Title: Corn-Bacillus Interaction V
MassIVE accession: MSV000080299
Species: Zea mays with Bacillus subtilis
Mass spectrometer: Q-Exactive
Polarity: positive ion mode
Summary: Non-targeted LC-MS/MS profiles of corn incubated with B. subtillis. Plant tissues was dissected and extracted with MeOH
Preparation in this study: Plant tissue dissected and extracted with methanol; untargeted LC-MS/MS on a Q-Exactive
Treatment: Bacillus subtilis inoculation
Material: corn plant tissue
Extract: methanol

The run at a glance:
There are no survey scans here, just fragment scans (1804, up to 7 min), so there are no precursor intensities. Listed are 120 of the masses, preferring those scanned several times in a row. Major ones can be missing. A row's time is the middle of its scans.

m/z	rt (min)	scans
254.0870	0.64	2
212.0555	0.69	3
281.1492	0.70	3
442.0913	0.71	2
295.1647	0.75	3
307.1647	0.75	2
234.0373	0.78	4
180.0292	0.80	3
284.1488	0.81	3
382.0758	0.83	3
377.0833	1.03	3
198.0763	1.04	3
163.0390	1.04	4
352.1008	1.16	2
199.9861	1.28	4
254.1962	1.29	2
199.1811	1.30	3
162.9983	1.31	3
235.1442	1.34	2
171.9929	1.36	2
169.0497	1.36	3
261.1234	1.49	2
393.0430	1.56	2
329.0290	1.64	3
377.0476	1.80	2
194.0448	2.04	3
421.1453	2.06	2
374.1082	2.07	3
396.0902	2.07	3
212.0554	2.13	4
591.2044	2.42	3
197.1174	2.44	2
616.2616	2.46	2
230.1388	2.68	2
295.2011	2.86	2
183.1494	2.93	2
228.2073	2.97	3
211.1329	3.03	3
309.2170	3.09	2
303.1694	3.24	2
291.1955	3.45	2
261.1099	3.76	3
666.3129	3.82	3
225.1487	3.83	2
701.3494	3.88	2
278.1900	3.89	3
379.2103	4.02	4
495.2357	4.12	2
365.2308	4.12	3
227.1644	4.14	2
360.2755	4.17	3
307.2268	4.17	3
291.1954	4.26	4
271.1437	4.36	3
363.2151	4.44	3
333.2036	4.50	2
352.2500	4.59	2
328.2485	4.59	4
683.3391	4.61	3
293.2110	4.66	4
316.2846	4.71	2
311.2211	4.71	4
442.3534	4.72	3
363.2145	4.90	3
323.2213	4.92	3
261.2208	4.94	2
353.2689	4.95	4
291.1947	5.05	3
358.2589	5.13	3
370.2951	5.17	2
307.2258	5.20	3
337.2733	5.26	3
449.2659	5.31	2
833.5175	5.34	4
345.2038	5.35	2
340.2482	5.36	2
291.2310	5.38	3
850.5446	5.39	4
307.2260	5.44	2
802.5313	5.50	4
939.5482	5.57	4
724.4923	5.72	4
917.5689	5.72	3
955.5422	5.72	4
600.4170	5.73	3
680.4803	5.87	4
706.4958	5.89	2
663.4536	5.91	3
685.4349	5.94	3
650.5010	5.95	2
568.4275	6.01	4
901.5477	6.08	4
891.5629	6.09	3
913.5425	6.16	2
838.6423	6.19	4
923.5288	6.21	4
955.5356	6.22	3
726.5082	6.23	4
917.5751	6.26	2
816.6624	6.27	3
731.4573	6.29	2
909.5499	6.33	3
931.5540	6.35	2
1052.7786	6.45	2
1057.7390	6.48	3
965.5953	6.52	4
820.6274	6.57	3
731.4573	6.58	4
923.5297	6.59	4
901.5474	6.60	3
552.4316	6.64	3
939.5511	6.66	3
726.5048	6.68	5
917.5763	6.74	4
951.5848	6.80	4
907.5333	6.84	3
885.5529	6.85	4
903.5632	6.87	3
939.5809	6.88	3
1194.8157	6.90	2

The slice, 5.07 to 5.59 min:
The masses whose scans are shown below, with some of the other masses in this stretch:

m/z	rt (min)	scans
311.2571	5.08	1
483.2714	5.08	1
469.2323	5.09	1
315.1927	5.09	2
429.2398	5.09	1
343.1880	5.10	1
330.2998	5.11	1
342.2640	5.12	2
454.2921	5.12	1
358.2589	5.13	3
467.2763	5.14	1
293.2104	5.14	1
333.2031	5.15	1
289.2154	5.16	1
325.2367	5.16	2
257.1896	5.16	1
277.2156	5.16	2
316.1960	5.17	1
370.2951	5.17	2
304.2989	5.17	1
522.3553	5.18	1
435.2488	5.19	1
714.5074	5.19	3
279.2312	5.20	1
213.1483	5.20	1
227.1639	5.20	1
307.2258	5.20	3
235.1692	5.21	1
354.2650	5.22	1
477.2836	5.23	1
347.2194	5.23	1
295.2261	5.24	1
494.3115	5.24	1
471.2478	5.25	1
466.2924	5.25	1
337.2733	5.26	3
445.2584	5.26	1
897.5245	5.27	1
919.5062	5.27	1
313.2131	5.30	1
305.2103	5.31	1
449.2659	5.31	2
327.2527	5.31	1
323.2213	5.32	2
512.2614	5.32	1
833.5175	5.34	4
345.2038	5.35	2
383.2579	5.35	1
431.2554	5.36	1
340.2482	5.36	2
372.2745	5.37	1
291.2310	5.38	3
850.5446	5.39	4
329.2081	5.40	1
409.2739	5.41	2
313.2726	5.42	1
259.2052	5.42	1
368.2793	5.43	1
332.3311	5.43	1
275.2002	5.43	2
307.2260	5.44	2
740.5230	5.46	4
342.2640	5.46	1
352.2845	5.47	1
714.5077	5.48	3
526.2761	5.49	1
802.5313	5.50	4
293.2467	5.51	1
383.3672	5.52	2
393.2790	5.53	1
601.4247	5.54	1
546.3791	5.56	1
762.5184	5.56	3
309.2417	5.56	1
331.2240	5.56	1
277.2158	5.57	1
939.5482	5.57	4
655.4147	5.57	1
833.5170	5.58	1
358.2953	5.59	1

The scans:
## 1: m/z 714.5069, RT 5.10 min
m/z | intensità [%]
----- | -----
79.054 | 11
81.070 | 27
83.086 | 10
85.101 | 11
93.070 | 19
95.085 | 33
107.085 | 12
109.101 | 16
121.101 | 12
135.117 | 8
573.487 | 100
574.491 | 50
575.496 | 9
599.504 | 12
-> Lipid: PE 34:3 (C39H72NO8P, [M+H]+). Only the total of carbons and double bonds is known.
Peaks: 79.054: C6H7+; 81.070: C6H9+; 83.086: C6H11+; 85.101: C6H13+; 93.070: C7H9+; 95.085: C7H11+; 107.085: C8H11+; 109.101: C8H13+; 121.101: C9H13+; 135.117: C10H15+; 573.487: C37H65O4+

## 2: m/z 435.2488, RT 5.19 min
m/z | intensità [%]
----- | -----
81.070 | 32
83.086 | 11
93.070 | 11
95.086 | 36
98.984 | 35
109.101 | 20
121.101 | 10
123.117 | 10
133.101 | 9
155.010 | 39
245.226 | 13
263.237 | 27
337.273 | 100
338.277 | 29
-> Tentatively the lipid LPA 18:2 (C21H39O7P, [M+H]+). Estimated probability 0.57.
Peaks: 81.070: C6H9+; 83.086: C6H11+; 93.070: C7H9+; 95.086: C7H11+; 98.984: H4O4P+; 109.101: C8H13+; 121.101: C9H13+; 123.117: C9H15+; 133.101: C10H13+; 155.010: C3H8O5P+; 245.226: C18H29+; 263.237: C18H31O+; 337.273: C21H37O3+ (loss of H3PO4)

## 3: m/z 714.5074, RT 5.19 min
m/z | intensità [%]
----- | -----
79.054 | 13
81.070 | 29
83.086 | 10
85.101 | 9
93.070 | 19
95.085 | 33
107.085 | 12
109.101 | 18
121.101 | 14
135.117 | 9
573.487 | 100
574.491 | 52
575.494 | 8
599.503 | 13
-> phosphatidylethanolamine; PE 34:3; C39H72NO8P; [M+H]+. Sum composition; the individual chains are not resolved.
Peaks: 79.054: C6H7+; 81.070: C6H9+; 83.086: C6H11+; 85.101: C6H13+; 93.070: C7H9+; 95.085: C7H11+; 107.085: C8H11+; 109.101: C8H13+; 121.101: C9H13+; 135.117: C10H15+; 573.487: C37H65O4+

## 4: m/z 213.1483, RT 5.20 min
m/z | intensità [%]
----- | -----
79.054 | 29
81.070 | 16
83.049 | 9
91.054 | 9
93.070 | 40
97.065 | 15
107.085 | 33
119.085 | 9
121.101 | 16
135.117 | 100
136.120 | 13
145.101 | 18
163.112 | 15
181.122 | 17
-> C12H21O3+; most likely C12H20O3 as [M+H]+. No structure assigned. Estimated probability 0.82.
Peaks: 79.054: C6H7+; 81.070: C6H9+; 83.049: C5H7O+; 91.054: C7H7+; 93.070: C7H9+; 97.065: C6H9O+; 107.085: C8H11+; 119.085: C9H11+; 121.101: C9H13+ (loss of C3H8O3); 135.117: C10H15+ (loss of C2H6O3); 145.101: C11H13+; 163.112: C11H15O+; 181.122: C11H17O2+ (loss of CH4O)

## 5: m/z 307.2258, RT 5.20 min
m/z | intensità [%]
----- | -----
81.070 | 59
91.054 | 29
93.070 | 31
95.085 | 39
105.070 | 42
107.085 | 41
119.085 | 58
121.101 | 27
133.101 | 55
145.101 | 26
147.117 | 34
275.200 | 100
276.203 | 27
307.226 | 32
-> Ion formula C19H31O3+; adduct and structure open. Estimated probability 1.00.
Peaks: 81.070: C6H9+; 91.054: C7H7+; 93.070: C7H9+; 95.085: C7H11+; 105.070: C8H9+; 107.085: C8H11+; 119.085: C9H11+; 121.101: C9H13+; 133.101: C10H13+; 145.101: C11H13+; 147.117: C11H15+; 275.200: C18H27O2+ (loss of CH4O); 307.226: C19H31O3+ (precursor)

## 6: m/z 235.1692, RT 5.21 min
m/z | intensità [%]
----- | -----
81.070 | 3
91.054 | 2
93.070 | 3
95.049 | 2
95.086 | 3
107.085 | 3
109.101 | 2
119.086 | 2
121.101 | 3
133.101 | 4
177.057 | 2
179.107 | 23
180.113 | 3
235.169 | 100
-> C15H23O2+; most likely C15H22O2 as [M+H]+. No structure assigned. Estimated probability 0.85.
Peaks: 81.070: C6H9+; 91.054: C7H7+; 93.070: C7H9+; 95.049: C6H7O+; 95.086: C7H11+; 107.085: C8H11+; 109.101: C8H13+; 119.086: C9H11+; 121.101: C9H13+; 133.101: C10H13+; 179.107: C11H15O2+ (loss of C4H8); 235.169: C15H23O2+ (precursor)
Structure candidates for C15H22O2 [M+H]+, most likely first: 0.46 3,5-Ditert-butyl-4-hydroxybenzaldehyde, CC(C)(C)c1cc(C=O)cc(C(C)(C)C)c1O; 0.10 3,5-Di-tert-butylsalicylaldehyde, CC(C)(C)c1cc(C=O)c(O)c(C(C)(C)C)c1; 0.44 something else

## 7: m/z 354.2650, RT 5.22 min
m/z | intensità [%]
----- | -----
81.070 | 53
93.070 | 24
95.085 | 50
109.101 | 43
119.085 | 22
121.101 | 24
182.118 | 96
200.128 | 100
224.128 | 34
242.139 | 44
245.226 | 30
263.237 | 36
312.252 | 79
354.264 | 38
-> Tentative composition C20H36NO4+. Estimated probability 0.86.
Peaks: 81.070: C6H9+; 93.070: C7H9+; 95.085: C7H11+; 109.101: C8H13+; 119.085: C9H11+; 121.101: C9H13+; 182.118: C10H16NO2+; 200.128: C10H18NO3+; 224.128: C12H18NO3+; 242.139: C12H20NO4+; 245.226: C18H29+; 263.237: C18H31O+ (loss of C2H5NO3); 312.252: C18H34NO3+ (loss of C2H2O); 354.264: C20H36NO4+ (precursor)

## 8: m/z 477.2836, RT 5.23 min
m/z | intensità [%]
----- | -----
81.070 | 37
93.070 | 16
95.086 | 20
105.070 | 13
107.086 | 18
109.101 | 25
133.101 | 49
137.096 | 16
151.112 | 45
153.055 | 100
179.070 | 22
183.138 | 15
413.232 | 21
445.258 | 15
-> Ion formula C27H41O7+; adduct and structure open. Estimated probability 0.91.
Peaks: 81.070: C6H9+; 93.070: C7H9+; 95.086: C7H11+; 105.070: C8H9+; 107.086: C8H11+; 109.101: C8H13+; 133.101: C10H13+; 137.096: C9H13O+; 151.112: C10H15O+; 153.055: C8H9O3+; 179.070: C10H11O3+; 183.138: C11H19O2+; 413.232: C25H33O5+; 445.258: C26H37O6+ (loss of CH4O)

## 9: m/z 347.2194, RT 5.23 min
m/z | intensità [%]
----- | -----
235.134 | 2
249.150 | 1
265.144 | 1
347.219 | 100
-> Tentative composition C19H32NaO4+. This scan alone may not settle the call. Estimated probability 0.79.
Peaks: 235.134: C14H19O3+; 249.150: C15H21O3+; 347.219: C19H32NaO4+ (precursor)

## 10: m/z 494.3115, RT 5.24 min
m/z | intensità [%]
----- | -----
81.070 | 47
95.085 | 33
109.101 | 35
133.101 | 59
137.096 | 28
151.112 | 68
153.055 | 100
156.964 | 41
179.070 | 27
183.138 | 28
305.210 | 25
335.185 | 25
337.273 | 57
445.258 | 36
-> C27H44NO7+; most likely C27H40O7 as [M+NH4]+. No structure assigned. Estimated probability 0.89.
Peaks: 81.070: C6H9+; 95.085: C7H11+; 109.101: C8H13+; 133.101: C10H13+; 137.096: C9H13O+; 151.112: C10H15O+; 153.055: C8H9O3+; 179.070: C10H11O3+; 183.138: C11H19O2+; 305.210: C19H29O3+; 335.185: C19H27O5+; 337.273: C21H37O3+; 445.258: C26H37O6+

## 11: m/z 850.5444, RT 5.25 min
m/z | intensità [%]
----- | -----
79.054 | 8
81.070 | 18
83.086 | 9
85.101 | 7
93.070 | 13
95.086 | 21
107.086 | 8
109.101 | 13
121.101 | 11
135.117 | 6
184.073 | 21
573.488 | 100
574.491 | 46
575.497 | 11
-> Ion formula C43H81NO13P+; adduct and structure open. Estimated probability 0.99. Class: Glycerophospholipids.
Peaks: 79.054: C6H7+; 81.070: C6H9+; 83.086: C6H11+; 85.101: C6H13+; 93.070: C7H9+; 95.086: C7H11+; 107.086: C8H11+; 109.101: C8H13+; 121.101: C9H13+; 135.117: C10H15+; 184.073: C5H15NO4P+; 573.488: C37H65O4+

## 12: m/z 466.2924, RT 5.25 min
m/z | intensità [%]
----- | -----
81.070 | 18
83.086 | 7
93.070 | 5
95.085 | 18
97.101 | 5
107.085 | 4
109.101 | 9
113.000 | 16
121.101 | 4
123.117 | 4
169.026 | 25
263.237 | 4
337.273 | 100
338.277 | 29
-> [M+NH4]+ of C22H41O7P; a weak lead is CCCCCC=CCC=CCCCCCCCC(=O)OCC(O)COP(=O)(O)OC or something close to it. Estimated probability 0.52. Class: Glycerophospholipids.
Peaks: 81.070: C6H9+; 83.086: C6H11+; 93.070: C7H9+; 95.085: C7H11+; 97.101: C7H13+; 109.101: C8H13+; 113.000: CH6O4P+; 121.101: C9H13+; 123.117: C9H15+; 169.026: C4H10O5P+; 263.237: C18H31O+; 337.273: C21H37O3+

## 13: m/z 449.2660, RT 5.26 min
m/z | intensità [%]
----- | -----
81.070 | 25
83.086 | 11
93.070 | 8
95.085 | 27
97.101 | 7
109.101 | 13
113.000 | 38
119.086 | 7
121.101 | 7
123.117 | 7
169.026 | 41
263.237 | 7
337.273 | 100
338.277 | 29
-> Comes out with scan 12, and together they fit one molecule, C22H41O7P, as [M+NH4]+ there and [M+H]+ here. That would make the ion C22H42O7P+.
Peaks: 81.070: C6H9+; 83.086: C6H11+; 93.070: C7H9+; 95.085: C7H11+; 97.101: C7H13+; 109.101: C8H13+; 113.000: CH6O4P+; 119.086: C9H11+; 121.101: C9H13+; 123.117: C9H15+; 169.026: C4H10O5P+; 263.237: C18H31O+; 337.273: C21H37O3+
Structure candidates for C22H41O7P [M+H]+, most likely first: 0.44 CCCCCC=CCC=CCCCCCCCC(=O)OCC(O)COP(=O)(O)OC; 0.05 CCCCCC=CCC=CCCCCCCCC(=O)OC(CO)COP(=O)(O)OC (in silico); 0.51 something else

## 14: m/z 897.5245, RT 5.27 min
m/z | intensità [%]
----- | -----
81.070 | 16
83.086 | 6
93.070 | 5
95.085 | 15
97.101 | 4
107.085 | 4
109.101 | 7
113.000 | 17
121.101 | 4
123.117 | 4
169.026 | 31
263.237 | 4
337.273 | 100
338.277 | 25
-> Appears at about the same time as scan 12, and together they fit one molecule, C22H41O7P, as [M+NH4]+ there and [2M+H]+ here. The ion is then C44H83O14P2+.
Peaks: 81.070: C6H9+; 83.086: C6H11+; 93.070: C7H9+; 95.085: C7H11+; 97.101: C7H13+; 109.101: C8H13+; 113.000: CH6O4P+; 121.101: C9H13+; 169.026: C4H10O5P+; 263.237: C18H31O+; 337.273: C21H37O3+

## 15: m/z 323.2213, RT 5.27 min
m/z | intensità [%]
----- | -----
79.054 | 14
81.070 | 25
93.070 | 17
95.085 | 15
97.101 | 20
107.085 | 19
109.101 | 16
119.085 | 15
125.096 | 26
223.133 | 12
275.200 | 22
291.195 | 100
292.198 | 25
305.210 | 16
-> Ion formula C19H31O4+; adduct and structure open. Estimated probability 1.00.
Peaks: 79.054: C6H7+; 81.070: C6H9+; 93.070: C7H9+; 95.085: C7H11+; 97.101: C7H13+; 107.085: C8H11+; 109.101: C8H13+; 119.085: C9H11+; 125.096: C8H13O+; 223.133: C13H19O3+; 275.200: C18H27O2+ (loss of CH4O2); 291.195: C18H27O3+ (loss of CH4O); 305.210: C19H29O3+ (loss of H2O)

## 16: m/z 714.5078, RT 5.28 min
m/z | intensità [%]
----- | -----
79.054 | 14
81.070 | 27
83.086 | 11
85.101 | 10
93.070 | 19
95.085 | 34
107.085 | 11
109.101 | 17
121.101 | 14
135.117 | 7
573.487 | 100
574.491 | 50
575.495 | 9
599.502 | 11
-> Lipid: PE 34:3 (C39H72NO8P, [M+H]+). Sum composition; the individual chains are not resolved.
Peaks: 79.054: C6H7+; 81.070: C6H9+; 83.086: C6H11+; 85.101: C6H13+; 93.070: C7H9+; 95.085: C7H11+; 107.085: C8H11+; 109.101: C8H13+; 121.101: C9H13+; 135.117: C10H15+; 573.487: C37H65O4+

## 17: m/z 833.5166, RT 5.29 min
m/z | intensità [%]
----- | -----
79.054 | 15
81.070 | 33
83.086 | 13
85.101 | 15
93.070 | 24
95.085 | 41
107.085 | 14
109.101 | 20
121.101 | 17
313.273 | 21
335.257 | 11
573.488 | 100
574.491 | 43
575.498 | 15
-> Tentatively the lipid PI 34:3 (C43H77O13P, [M+H]+). Estimated probability 0.51.
Peaks: 79.054: C6H7+; 81.070: C6H9+; 83.086: C6H11+; 85.101: C6H13+; 93.070: C7H9+; 95.085: C7H11+; 107.085: C8H11+; 109.101: C8H13+; 121.101: C9H13+; 313.273: C19H37O3+; 335.257: C21H35O3+; 573.488: C37H65O4+

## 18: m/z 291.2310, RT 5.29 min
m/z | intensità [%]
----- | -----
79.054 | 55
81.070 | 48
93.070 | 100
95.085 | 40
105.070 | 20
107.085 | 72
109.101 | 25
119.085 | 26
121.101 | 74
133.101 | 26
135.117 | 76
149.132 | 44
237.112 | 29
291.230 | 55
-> Ion formula C19H31O2+; adduct and structure open. Estimated probability 1.00. Class: Fatty Acyls.
Peaks: 79.054: C6H7+; 81.070: C6H9+; 93.070: C7H9+; 95.085: C7H11+; 105.070: C8H9+; 107.085: C8H11+; 109.101: C8H13+; 119.085: C9H11+; 121.101: C9H13+; 133.101: C10H13+; 135.117: C10H15+; 149.132: C11H17+; 291.230: C19H31O2+ (precursor)

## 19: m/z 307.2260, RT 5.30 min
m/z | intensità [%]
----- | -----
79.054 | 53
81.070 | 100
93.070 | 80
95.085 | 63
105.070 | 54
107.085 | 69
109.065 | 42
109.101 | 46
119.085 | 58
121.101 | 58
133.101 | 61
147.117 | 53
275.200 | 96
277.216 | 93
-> Ion formula C19H31O3+; adduct and structure open. Estimated probability 1.00.
Peaks: 79.054: C6H7+; 81.070: C6H9+; 93.070: C7H9+; 95.085: C7H11+; 105.070: C8H9+; 107.085: C8H11+; 109.065: C7H9O+; 109.101: C8H13+; 119.085: C9H11+; 121.101: C9H13+; 133.101: C10H13+; 147.117: C11H15+; 275.200: C18H27O2+ (loss of CH4O); 277.216: C18H29O2+ (loss of CH2O)
Structure candidates for C19H30O3 [M+H]+, most likely first: 0.07 CCC=CCC1=C(CCCCCCCC(=O)OC)CCC1=O (in silico); 0.04 CCCC=CC1=C(CCCCCCCC(=O)OC)C(=O)CC1; 0.89 something else

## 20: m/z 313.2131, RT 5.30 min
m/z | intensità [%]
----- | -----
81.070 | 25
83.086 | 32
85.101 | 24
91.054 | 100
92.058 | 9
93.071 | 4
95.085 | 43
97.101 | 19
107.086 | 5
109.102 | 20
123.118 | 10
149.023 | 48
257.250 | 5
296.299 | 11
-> By mass alone: 97.101 C7H13+, 95.085 C7H11+, 91.054 C7H7+, 85.101 C6H13+, 83.086 C6H11+, 81.070 C6H9+.

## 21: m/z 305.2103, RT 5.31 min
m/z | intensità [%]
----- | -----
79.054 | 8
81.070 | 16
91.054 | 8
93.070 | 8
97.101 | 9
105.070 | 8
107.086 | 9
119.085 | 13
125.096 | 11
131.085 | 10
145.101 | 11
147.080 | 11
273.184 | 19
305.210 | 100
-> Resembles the [M+H-H2O]+ spectrum of FA 18:3;O2 (m/z 293.2111); the precursor differs by +C. That gives C19H29O3+. The link is tentative.
Peaks: 79.054: C6H7+; 81.070: C6H9+; 91.054: C7H7+; 93.070: C7H9+; 97.101: C7H13+; 105.070: C8H9+; 107.086: C8H11+; 119.085: C9H11+; 125.096: C8H13O+; 131.085: C10H11+; 145.101: C11H13+; 147.080: C10H11O+; 305.210: C19H29O3+ (precursor)

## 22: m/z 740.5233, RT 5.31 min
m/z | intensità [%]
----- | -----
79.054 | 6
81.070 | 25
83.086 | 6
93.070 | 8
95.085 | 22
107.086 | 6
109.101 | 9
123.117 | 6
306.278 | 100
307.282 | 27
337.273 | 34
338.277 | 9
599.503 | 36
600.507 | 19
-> Fragments are those of a phosphatidylethanolamine. Mass fits PE 36:4, C41H74NO8P, as [M+H]+.
Peaks: 79.054: C6H7+; 81.070: C6H9+; 83.086: C6H11+; 93.070: C7H9+; 95.085: C7H11+; 107.086: C8H11+; 109.101: C8H13+; 123.117: C9H15+; 306.278: C20H36NO+; 337.273: C21H37O3+; 599.503: C39H67O4+

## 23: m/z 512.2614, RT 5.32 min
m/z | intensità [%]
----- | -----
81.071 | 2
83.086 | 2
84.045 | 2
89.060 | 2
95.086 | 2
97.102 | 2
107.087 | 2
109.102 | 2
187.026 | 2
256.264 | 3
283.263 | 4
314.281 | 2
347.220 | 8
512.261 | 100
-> Tentative composition C27H39NNaO7+. Another ion of the same compound would help confirm this. Estimated probability 0.61.
Peaks: 81.071: C6H9+; 83.086: C6H11+; 84.045: C4H6NO+; 95.086: C7H11+; 97.102: C7H13+; 109.102: C8H13+; 256.264: C16H34NO+; 283.263: C18H35O2+; 512.261: C27H39NNaO7+ (precursor)

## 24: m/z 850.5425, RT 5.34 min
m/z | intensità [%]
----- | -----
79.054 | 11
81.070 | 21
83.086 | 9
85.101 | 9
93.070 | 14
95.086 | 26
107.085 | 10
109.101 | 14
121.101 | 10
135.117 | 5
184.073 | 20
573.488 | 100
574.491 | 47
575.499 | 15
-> Comes out with scan 17, and the two masses fit one molecule, C43H77O13P, as [M+H]+ there and [M+NH4]+ here. Level 3: PI 34:3 | C43H77O13P | [M+NH4]+. Only the total of carbons and double bonds is known.
Peaks: 79.054: C6H7+; 81.070: C6H9+; 83.086: C6H11+; 85.101: C6H13+; 93.070: C7H9+; 95.086: C7H11+; 107.085: C8H11+; 109.101: C8H13+; 121.101: C9H13+; 135.117: C10H15+; 573.488: C37H65O4+

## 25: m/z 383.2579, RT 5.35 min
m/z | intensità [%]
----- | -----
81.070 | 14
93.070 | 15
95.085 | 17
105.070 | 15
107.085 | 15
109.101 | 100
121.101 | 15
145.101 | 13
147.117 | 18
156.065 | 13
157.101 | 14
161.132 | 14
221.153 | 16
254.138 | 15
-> C25H35O3+; most likely C25H34O3 as [M+H]+. No structure assigned. Estimated probability 0.90.
Peaks: 81.070: C6H9+; 93.070: C7H9+; 95.085: C7H11+; 105.070: C8H9+; 107.085: C8H11+; 109.101: C8H13+; 121.101: C9H13+; 145.101: C11H13+; 147.117: C11H15+; 157.101: C12H13+; 161.132: C12H17+; 221.153: C14H21O2+

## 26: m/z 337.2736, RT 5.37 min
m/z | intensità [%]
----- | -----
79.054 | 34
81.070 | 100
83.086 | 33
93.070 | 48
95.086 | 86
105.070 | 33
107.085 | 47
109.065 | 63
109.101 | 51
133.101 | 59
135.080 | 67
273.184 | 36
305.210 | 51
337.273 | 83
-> Level 3: related to the [M+H]+ ion of 5-(1,2,4a,5-tetramethyl-7-oxo-3,4,8,8a-tetrahydro-2H-naphthalen-1-yl)-3-methylpentanoic acid, CC1=CC(=O)CC2C1(C)CCC(C)C2(C)CCC(C)CC(=O)O, with +CH4 (+16.0313 Da). That gives C21H36O3 ([M+H]+). The formula is firmer than the structure.
Peaks: 79.054: C6H7+; 81.070: C6H9+; 83.086: C6H11+; 93.070: C7H9+; 95.086: C7H11+; 105.070: C8H9+; 107.085: C8H11+; 109.065: C7H9O+; 109.101: C8H13+; 133.101: C10H13+; 135.080: C9H11O+; 337.273: C21H37O3+ (precursor)

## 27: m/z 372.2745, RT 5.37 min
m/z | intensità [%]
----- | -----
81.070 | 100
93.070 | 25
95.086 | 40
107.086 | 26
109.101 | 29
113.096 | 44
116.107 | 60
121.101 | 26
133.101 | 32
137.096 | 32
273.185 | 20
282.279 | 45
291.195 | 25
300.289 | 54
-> Ion formula C20H38NO5+; adduct and structure open. Estimated probability 1.00.
Peaks: 81.070: C6H9+; 93.070: C7H9+; 95.086: C7H11+; 107.086: C8H11+; 109.101: C8H13+; 113.096: C7H13O+; 121.101: C9H13+; 133.101: C10H13+; 137.096: C9H13O+; 273.185: C18H25O2+; 282.279: C18H36NO+ (loss of C2H2O4); 291.195: C18H27O3+; 300.289: C18H38NO2+ (loss of C2O3)

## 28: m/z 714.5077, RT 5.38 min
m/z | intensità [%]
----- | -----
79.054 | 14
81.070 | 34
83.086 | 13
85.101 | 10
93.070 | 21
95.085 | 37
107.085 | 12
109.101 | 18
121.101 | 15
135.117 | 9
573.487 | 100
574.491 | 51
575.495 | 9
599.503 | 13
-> Level 3: PE 34:3 | C39H72NO8P | [M+H]+.
Peaks: 79.054: C6H7+; 81.070: C6H9+; 83.086: C6H11+; 85.101: C6H13+; 93.070: C7H9+; 95.085: C7H11+; 107.085: C8H11+; 109.101: C8H13+; 121.101: C9H13+; 135.117: C10H15+; 573.487: C37H65O4+

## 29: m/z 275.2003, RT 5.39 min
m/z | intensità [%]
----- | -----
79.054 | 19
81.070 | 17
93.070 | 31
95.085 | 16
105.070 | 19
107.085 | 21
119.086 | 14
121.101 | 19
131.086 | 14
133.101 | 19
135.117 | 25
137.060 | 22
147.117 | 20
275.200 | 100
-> Ion formula C18H27O2+; adduct and structure open. Estimated probability 1.00.
Peaks: 79.054: C6H7+; 81.070: C6H9+; 93.070: C7H9+; 95.085: C7H11+; 105.070: C8H9+; 107.085: C8H11+; 119.086: C9H11+; 121.101: C9H13+; 131.086: C10H11+; 133.101: C10H13+; 135.117: C10H15+; 137.060: C8H9O2+; 147.117: C11H15+; 275.200: C18H27O2+ (precursor)

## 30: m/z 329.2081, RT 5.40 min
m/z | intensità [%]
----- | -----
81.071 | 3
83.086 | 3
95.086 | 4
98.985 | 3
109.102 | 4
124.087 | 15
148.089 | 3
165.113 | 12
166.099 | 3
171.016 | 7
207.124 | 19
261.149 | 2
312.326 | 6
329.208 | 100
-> Ion formula C19H30NaO3+; adduct and structure open. Another ion of the same compound would help confirm this.

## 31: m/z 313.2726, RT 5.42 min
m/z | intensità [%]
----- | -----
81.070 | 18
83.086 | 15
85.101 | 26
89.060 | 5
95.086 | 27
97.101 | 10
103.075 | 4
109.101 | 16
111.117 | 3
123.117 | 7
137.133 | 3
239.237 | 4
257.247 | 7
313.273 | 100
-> Tentatively the lipid MG 16:0 (C19H38O4, [M+H-H2O]+). Estimated probability 0.53.
Peaks: 81.070: C6H9+; 83.086: C6H11+; 85.101: C6H13+; 95.086: C7H11+; 97.101: C7H13+; 103.075: C5H11O2+; 109.101: C8H13+; 111.117: C8H15+; 123.117: C9H15+; 137.133: C10H17+; 239.237: C16H31O+ (loss of C3H6O2); 257.247: C16H33O2+ (loss of C3H4O); 313.273: C19H37O3+ (precursor)

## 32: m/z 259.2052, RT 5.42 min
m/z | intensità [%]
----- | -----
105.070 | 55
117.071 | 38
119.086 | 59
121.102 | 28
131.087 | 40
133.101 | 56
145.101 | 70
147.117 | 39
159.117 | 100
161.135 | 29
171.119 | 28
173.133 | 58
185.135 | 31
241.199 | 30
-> Candidate ion formulas, none certain: C18H27O+ 0.87. Under C18H27O+: fragments: 173.133 C13H17+, 159.117 C12H15+, 147.117 C11H15+, 145.101 C11H13+, 133.101 C10H13+, 119.086 C9H11+, 105.070 C8H9+.

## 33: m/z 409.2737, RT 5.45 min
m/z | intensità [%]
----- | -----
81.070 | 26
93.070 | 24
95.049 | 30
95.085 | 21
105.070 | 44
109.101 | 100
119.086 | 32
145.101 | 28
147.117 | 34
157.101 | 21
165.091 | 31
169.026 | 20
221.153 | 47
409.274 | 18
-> C27H37O3+; most likely C27H36O3 as [M+H]+. No structure assigned. Estimated probability 0.80.
Peaks: 81.070: C6H9+; 93.070: C7H9+; 95.049: C6H7O+; 95.085: C7H11+; 105.070: C8H9+; 109.101: C8H13+; 119.086: C9H11+; 145.101: C11H13+; 147.117: C11H15+; 157.101: C12H13+; 165.091: C10H13O2+; 221.153: C14H21O2+; 409.274: C27H37O3+ (precursor)
Structure candidates for C27H36O3 [M+H]+, most likely first: 0.23 Apo-10'-violaxanthal, CC(C=CC=O)=CC=CC=C(C)C=CC=C(C)C=CC12OC1(C)CC(O)CC2(C)C; 0.05 CC(C=CC=O)=CC=CC=C(C)C=CC=C(C)C1C=C2C(C)(C)CC(O)CC2(C)O1 (in silico); 0.03 CC(=O)CCCC(C)(C)C(=O)C=CC(C)=CC=CC(C)=CC=CC=C(C)C=CC=O; 0.69 something else

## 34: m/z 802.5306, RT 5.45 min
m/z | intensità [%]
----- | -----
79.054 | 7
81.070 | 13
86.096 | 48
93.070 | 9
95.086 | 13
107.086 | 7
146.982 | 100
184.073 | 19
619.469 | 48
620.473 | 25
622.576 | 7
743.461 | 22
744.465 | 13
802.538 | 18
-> Tentative composition C44H78NNaO8P+. This scan alone may not settle the call. Estimated probability 0.60.
Peaks: 79.054: C6H7+; 81.070: C6H9+; 86.096: C5H12N+; 93.070: C7H9+; 95.086: C7H11+; 107.086: C8H11+; 146.982: C2H5NaO4P+; 622.576: C39H76NO4+; 743.461: C41H69NaO8P+ (loss of C3H9N); 744.465: C41H70NaO8P+•; 802.538: C44H78NNaO8P+ (precursor)

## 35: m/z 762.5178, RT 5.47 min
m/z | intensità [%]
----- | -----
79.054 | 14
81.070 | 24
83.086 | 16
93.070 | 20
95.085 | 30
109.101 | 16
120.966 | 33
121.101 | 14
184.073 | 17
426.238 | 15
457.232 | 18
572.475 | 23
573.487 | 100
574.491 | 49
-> By mass alone: 121.101 C9H13+, 109.101 C8H13+, 95.085 C7H11+, 93.070 C7H9+, 83.086 C6H11+, 81.070 C6H9+, 79.054 C6H7+.

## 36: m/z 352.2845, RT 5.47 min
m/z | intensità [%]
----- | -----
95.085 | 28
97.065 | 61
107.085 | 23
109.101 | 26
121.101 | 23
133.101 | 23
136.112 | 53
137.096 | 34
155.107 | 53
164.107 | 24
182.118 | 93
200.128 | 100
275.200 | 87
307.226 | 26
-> Tentative composition C21H38NO3+. Estimated probability 0.81.
Peaks: 95.085: C7H11+; 97.065: C6H9O+; 107.085: C8H11+; 109.101: C8H13+; 121.101: C9H13+; 133.101: C10H13+; 136.112: C9H14N+; 137.096: C9H13O+; 155.107: C9H15O2+; 164.107: C10H14NO+; 182.118: C10H16NO2+; 200.128: C10H18NO3+; 275.200: C18H27O2+; 307.226: C19H31O3+ (loss of C2H7N)

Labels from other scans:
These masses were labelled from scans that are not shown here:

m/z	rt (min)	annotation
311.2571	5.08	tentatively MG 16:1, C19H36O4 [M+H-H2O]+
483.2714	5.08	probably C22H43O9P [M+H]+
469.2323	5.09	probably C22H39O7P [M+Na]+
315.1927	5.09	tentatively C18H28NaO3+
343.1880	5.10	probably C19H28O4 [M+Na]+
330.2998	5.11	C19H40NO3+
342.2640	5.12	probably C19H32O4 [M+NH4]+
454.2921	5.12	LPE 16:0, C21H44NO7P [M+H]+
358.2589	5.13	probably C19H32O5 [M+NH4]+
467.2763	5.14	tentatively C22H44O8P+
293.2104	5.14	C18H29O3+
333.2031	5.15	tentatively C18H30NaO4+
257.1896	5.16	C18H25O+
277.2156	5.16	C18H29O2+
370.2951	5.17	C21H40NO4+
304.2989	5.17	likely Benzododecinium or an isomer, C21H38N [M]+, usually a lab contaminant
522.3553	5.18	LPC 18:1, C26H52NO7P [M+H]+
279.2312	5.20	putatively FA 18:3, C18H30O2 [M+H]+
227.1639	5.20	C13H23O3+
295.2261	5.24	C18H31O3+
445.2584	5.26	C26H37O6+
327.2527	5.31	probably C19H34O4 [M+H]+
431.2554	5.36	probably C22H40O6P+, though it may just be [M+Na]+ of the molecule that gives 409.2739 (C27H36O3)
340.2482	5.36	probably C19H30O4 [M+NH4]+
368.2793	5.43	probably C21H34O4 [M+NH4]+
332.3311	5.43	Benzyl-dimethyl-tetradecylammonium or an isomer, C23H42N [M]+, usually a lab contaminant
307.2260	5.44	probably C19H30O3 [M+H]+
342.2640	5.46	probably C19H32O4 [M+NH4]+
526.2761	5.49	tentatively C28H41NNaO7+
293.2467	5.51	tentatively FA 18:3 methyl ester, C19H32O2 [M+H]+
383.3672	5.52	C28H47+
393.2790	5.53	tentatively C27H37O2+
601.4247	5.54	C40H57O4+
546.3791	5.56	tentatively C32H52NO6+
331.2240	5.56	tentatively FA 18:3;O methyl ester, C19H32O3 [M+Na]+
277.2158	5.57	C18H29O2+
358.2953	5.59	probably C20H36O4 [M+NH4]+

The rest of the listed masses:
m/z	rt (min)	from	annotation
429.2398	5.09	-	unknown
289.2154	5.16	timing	probably [M+H-2H2O]+ of the molecule that gives 342.2640 (C19H32O4)
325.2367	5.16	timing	probably [M+H]+ of the molecule that gives 342.2640 (C19H32O4)
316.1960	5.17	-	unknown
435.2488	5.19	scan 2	tentatively LPA 18:2, C21H39O7P [M+H]+
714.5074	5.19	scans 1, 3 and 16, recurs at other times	PE 34:3, C39H72NO8P [M+H]+ (perhaps background, or a peak's tail)
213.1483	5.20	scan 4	probably C12H20O3 [M+H]+
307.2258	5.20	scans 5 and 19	C19H31O3+
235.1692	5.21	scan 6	probably C15H22O2 [M+H]+
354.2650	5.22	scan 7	tentatively C20H36NO4+
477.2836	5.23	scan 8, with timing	probably [M+H]+ of the molecule that gives 494.3115 (C27H40O7)
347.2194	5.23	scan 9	tentatively C19H32NaO4+
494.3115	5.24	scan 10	probably C27H40O7 [M+NH4]+
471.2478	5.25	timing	probably [M+Na]+ of the molecule that gives 466.2924 (tentatively CCCCCC=CCC=CCCCCCCCC(=O)OCC(O)COP(=O)(O)OC or an isomer)
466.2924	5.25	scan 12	tentatively CCCCCC=CCC=CCCCCCCCC(=O)OCC(O)COP(=O)(O)OC or an isomer, C22H41O7P [M+NH4]+
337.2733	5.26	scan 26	probably C21H36O3 [M+H]+
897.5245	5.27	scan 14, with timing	probably [2M+H]+ of the molecule that gives 466.2924 (tentatively CCCCCC=CCC=CCCCCCCCC(=O)OCC(O)COP(=O)(O)OC or an isomer)
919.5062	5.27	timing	probably [2M+Na]+ of the molecule that gives 466.2924 (tentatively CCCCCC=CCC=CCCCCCCCC(=O)OCC(O)COP(=O)(O)OC or an isomer)
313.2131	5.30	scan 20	unknown
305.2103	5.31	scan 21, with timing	probably [M+H-H2O]+ of the molecule that gives 340.2482 (C19H30O4)
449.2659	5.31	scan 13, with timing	probably [M+H]+ of the molecule that gives 466.2924 (tentatively CCCCCC=CCC=CCCCCCCCC(=O)OCC(O)COP(=O)(O)OC or an isomer)
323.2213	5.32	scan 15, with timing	probably [M+H]+ of the molecule that gives 340.2482 (C19H30O4)
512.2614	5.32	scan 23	tentatively C27H39NNaO7+
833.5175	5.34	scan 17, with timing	probably [M+H]+ of the molecule that gives 850.5446 (PI 34:3)
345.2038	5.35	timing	probably [M+Na]+ of the molecule that gives 340.2482 (C19H30O4)
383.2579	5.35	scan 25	probably C25H34O3 [M+H]+
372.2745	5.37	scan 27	C20H38NO5+
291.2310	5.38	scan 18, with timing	probably [M+H-2H2O]+ of the molecule that gives 327.2527 (C19H34O4)
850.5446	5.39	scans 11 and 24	PI 34:3, C43H77O13P [M+NH4]+
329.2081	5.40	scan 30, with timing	probably [M+Na]+ of the molecule that gives 307.2260 (C19H30O3)
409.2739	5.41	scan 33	probably C27H36O3 [M+H]+
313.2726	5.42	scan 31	tentatively MG 16:0, C19H38O4 [M+H-H2O]+
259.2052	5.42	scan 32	unknown
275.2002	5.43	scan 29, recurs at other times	C18H27O2+ (perhaps background, or a peak's tail)
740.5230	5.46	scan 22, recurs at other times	PE 36:4, C41H74NO8P [M+H]+ (perhaps background, or a peak's tail)
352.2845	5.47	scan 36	tentatively C21H38NO3+
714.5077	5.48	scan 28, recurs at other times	PE 34:3, C39H72NO8P [M+H]+ (perhaps background, or a peak's tail)
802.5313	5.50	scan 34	tentatively C44H78NNaO8P+
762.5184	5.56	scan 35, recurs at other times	unknown (perhaps background, or a peak's tail)
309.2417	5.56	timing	probably [M+H]+ of the molecule that gives 331.2240 (tentatively FA 18:3;O methyl ester)
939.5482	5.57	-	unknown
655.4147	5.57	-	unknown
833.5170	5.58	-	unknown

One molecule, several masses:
- At 5.12 min, 3 masses probably come from one molecule, C19H32O4: 342.2640 [M+NH4]+, 325.2367 [M+H]+ and 289.2154 [M+H-2H2O]+.
- At 5.24 min, 2 masses probably come from one molecule, C27H40O7: 494.3115 [M+NH4]+ and 477.2836 [M+H]+.
- At 5.25 min, 5 masses probably come from one molecule, tentatively CCCCCC=CCC=CCCCCCCCC(=O)OCC(O)COP(=O)(O)OC or an isomer (C22H41O7P): 466.2924 [M+NH4]+, 449.2659 [M+H]+, 471.2478 [M+Na]+, 897.5245 [2M+H]+ and 919.5062 [2M+Na]+.
- At 5.31 min, 2 masses probably come from one molecule, C19H34O4: 327.2527 [M+H]+ and 291.2310 [M+H-2H2O]+.
- At 5.36 min, 4 masses probably come from one molecule, C19H30O4: 340.2482 [M+NH4]+, 323.2213 [M+H]+, 345.2038 [M+Na]+ and 305.2103 [M+H-H2O]+.
- At 5.39 min, 2 masses probably come from one molecule, PI 34:3 (C43H77O13P): 850.5446 [M+NH4]+ and 833.5175 [M+H]+.
- At 5.44 min, 2 masses probably come from one molecule, C19H30O3: 307.2260 [M+H]+ and 329.2081 [M+Na]+.
- At 5.56 min, 2 masses probably come from one molecule, tentatively FA 18:3;O methyl ester (C19H32O3): 331.2240 [M+Na]+ and 309.2417 [M+H]+.